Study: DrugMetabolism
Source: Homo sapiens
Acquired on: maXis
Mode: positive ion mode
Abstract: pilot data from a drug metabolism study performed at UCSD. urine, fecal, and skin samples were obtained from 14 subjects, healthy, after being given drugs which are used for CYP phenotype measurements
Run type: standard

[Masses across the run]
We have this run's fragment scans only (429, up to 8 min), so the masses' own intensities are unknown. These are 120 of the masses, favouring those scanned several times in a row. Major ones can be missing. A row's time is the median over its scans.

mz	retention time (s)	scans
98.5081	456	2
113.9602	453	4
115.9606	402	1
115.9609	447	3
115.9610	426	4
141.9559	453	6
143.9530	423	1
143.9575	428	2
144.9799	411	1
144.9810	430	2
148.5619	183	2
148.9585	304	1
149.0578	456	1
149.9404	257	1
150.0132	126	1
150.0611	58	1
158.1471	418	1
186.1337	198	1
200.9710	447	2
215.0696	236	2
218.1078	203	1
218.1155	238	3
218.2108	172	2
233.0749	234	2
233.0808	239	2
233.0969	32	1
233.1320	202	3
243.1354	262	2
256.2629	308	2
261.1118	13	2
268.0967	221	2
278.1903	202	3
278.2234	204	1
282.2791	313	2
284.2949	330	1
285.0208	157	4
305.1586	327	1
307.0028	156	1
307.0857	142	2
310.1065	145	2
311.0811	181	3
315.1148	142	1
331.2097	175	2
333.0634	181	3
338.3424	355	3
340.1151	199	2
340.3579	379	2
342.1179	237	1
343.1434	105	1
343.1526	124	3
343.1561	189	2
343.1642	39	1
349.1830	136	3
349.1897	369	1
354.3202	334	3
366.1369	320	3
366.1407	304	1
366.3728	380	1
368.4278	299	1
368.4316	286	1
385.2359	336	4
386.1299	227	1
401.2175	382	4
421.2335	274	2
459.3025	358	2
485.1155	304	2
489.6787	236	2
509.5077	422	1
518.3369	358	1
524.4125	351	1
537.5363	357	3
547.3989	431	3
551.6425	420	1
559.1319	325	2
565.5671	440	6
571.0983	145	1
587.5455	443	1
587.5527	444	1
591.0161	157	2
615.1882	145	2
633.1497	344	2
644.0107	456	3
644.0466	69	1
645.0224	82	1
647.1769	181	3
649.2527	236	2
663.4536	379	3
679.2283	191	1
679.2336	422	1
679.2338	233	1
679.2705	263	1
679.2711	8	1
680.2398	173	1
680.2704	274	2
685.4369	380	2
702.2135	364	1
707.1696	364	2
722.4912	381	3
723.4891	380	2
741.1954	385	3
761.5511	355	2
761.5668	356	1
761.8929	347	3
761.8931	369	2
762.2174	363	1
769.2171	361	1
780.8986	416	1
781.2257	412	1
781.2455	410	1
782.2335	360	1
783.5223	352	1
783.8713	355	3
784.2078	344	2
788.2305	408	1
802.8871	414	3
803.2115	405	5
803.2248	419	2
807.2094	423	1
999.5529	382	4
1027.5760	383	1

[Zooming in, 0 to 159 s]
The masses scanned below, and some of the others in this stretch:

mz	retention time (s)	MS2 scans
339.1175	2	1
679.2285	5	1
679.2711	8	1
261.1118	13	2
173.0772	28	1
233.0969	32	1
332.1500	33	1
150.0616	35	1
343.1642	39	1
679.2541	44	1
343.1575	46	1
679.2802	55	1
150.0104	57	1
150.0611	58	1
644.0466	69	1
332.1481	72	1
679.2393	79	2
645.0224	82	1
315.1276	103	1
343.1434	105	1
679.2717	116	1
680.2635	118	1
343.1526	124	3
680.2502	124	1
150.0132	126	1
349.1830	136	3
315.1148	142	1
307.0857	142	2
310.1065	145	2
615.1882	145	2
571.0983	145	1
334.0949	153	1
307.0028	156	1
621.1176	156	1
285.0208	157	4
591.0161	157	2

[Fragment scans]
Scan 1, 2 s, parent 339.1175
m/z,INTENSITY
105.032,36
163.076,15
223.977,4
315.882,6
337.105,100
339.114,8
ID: Ranked ion formulas (unconfirmed): C15H19N2O7+, score 0.15.

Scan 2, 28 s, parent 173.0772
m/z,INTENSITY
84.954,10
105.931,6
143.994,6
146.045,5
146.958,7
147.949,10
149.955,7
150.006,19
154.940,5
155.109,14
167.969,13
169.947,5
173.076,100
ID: Tentative composition C6H14NaO4+. This ion alone may not settle the call.

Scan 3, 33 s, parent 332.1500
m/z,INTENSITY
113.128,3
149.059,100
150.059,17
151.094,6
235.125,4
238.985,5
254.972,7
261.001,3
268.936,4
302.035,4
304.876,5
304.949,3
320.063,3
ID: Tentative composition C18H22NO5+. A better scan would help confirm this.
Peaks: m/z 149.059 C9H9O2+
Ranked candidates for C18H18O5 [M+NH4]+: Diethylene glycol dibenzoate, O=C(OCCOCCOC(=O)c1ccccc1)c1ccccc1 (24%) | other (76%)

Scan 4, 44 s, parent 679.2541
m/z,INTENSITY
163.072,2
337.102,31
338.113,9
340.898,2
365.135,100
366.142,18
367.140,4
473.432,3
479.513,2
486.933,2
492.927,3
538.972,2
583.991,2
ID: Ranked ion formulas (unconfirmed): C40H39O10+, score 0.34.

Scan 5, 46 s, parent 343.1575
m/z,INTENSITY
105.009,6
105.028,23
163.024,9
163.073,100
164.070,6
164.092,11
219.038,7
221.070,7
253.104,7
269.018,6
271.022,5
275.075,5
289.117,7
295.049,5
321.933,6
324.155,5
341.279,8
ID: Tentative composition C20H23O5+. A better scan would help confirm this. Some main peaks are unassigned, so the spectrum may be mixed.

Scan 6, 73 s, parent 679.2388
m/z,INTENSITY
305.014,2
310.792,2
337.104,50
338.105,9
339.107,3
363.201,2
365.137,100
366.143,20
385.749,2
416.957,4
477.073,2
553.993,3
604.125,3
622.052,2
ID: Tentative composition C35H35N8O5S+. A better scan would help confirm this.
Ranked candidates for C35H34N8O5S [M+H]+: [C-]#[N+]C(=Cc1cc2c(s1)-c1ccc(N(C)CCOC(=O)NCc3ccc(COc4nc(N)nc5nc[nH]c45)cc3)cc1C2(C)C)C(=O)OC (19%) | COC(=O)C(C#N)=Cc1cc2c(s1)-c1ccc(N(C)CCOC(=O)NCc3ccc(COc4nc(N)nc5nc[nH]c45)cc3)cc1C2(C)C (8%) | other (73%)

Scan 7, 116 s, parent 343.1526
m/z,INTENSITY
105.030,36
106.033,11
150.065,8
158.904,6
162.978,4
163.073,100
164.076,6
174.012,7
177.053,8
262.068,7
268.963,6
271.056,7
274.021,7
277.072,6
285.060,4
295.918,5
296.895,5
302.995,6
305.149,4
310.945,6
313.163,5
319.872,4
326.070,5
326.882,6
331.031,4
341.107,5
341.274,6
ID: [M+H]+ of C20H22O5; best candidate, uncertain: Di(propylene glycol) dibenzoate, CC(COCC(C)OC(=O)c1ccccc1)OC(=O)c1ccccc1. Likely class: Benzene and substituted derivatives.
Peaks: m/z 271.056 C15H11O5+ | m/z 177.053 C10H9O3+ | m/z 163.073 C10H11O2+
Ranked candidates for C20H22O5 [M+H]+: Di(propylene glycol) dibenzoate, CC(COCC(C)OC(=O)c1ccccc1)OC(=O)c1ccccc1 (51%) | 2-(2-benzoyloxypropoxy)propyl benzoate, CC(COC(=O)c1ccccc1)OCC(C)OC(=O)c1ccccc1 (8%) | 3-(3-benzoyloxypropoxy)propyl benzoate, O=C(OCCCOCCCOC(=O)c1ccccc1)c1ccccc1 (8%) | other (33%)

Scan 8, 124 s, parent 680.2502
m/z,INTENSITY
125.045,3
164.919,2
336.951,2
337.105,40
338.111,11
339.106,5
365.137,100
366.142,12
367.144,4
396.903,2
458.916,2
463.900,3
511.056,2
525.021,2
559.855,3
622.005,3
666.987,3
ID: Ranked ion formulas (unconfirmed): C39H38NO10+, score 0.24.

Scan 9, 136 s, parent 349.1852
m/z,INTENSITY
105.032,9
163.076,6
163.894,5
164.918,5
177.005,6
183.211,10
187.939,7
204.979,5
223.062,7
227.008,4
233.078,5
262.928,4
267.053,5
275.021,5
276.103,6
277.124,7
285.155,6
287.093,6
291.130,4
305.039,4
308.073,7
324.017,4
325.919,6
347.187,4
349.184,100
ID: Tentative composition C14H30NaO8+. This ion alone may not settle the call.

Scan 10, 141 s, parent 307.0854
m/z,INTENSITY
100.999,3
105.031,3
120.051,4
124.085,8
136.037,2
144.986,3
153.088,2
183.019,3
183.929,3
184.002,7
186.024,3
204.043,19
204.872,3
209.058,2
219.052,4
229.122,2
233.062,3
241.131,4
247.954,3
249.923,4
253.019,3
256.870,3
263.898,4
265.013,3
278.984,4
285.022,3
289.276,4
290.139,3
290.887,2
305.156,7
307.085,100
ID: C13H15N4O3S+; most likely C13H14N4O3S as [M+H]+. No structure assigned. A better scan would help confirm this.
Peaks: m/z 307.085 precursor | m/z 204.043 C6H10N3O3S+ | m/z 124.085 C6H10N3+ | m/z 100.999 C2HN2O3+
Ranked candidates for C13H14N4O3S [M+H]+: C=Nc1ccc(S(=O)(=O)Nc2nc(C)cc(C)n2)cc1O (in silico) (8%) | CC(=O)Nc1ccc(S(=O)(=O)Nc2nccc(C)n2)cc1 (4%) | Cc1cc(C)nc(NS(=O)(=O)c2ccc(NC=O)cc2)n1 (4%) | formylsulfamethin, Cc1cc(NS(=O)(=O)c2ccc(NC=O)cc2)nc(C)n1 (3%) | C=Nc1ccc(S(=O)(=O)Nc2nc(C)cc(C)n2)c(O)c1 (in silico) (3%) | other (78%)

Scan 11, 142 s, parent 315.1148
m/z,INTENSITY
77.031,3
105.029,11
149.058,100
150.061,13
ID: Ranked ion formulas (unconfirmed): C11H20N2NaO7+, score 0.09.

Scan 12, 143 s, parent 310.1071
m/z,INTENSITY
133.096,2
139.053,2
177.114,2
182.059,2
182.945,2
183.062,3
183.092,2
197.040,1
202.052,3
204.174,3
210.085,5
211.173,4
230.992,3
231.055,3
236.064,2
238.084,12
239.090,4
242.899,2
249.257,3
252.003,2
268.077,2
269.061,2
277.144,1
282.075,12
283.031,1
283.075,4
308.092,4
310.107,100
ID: Tentative composition C18H16NO4+. A better scan would help confirm this.

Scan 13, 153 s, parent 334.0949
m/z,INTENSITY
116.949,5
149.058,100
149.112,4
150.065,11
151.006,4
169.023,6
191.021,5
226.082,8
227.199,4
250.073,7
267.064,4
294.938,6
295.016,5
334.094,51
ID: Tentative composition C16H16NO7+. A better scan would help confirm this.
Peaks: m/z 334.094 precursor | m/z 149.058 C9H9O2+

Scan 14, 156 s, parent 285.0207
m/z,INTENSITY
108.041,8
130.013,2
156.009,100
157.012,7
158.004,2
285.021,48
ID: Likely Sulfachloropyridazine, Nc1ccc(S(=O)(=O)Nc2ccc(Cl)nn2)cc1 (C10H9ClN4O2S, [M+H]+). Likely class: Benzene and substituted derivatives.
Ranked candidates for C10H9ClN4O2S [M+H]+: Sulfachloropyridazine, Nc1ccc(S(=O)(=O)Nc2ccc(Cl)nn2)cc1 (90%) | Sulfaclozine, Nc1ccc(S(=O)(=O)Nc2cncc(Cl)n2)cc1 (4%) | other (6%)

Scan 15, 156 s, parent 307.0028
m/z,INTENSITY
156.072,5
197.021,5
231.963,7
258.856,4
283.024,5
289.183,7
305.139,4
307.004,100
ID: Comes out with scan 14, and together they fit one molecule, C10H9ClN4O2S, as [M+H]+ there and [M+Na]+ here. The ion is then C10H9ClN4NaO2S+.

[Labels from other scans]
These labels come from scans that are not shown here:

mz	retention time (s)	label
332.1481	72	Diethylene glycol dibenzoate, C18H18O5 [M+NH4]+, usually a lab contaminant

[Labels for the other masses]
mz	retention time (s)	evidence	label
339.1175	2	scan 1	unassigned
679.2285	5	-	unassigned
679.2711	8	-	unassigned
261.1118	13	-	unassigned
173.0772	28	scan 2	tentatively C6H14NaO4+
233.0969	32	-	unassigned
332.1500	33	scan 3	tentatively C18H22NO5+
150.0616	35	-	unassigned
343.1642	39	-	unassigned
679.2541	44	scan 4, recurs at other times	unassigned (perhaps background, or a peak's tail)
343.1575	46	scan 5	tentatively C20H23O5+ (the spectrum may be mixed)
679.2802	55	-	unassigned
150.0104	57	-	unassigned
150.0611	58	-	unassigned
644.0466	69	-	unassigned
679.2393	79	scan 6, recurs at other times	tentatively C35H35N8O5S+ (perhaps background, or a peak's tail)
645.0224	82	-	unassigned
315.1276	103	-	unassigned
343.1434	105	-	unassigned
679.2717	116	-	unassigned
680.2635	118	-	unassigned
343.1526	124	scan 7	tentatively Di(propylene glycol) dibenzoate, C20H22O5 [M+H]+, usually a lab contaminant
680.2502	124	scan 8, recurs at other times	unassigned (perhaps background, or a peak's tail)
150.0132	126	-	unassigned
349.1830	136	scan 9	tentatively C14H30NaO8+
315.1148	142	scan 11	unassigned
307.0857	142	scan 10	probably C13H14N4O3S [M+H]+
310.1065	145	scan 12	tentatively C18H16NO4+
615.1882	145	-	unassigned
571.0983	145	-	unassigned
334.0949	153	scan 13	tentatively C16H16NO7+
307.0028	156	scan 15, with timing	probably [M+Na]+ of the molecule that gives 285.0208 (likely Sulfachloropyridazine), often an added standard
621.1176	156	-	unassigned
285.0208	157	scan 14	likely Sulfachloropyridazine, C10H9ClN4O2S [M+H]+, often an added standard
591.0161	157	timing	probably [2M+Na]+ of the molecule that gives 285.0208 (likely Sulfachloropyridazine), often an added standard

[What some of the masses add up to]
- At 157 s, 3 masses probably come from one molecule, likely Sulfachloropyridazine (C10H9ClN4O2S), often an added standard: 285.0208 [M+H]+, 307.0028 [M+Na]+ and 591.0161 [2M+Na]+.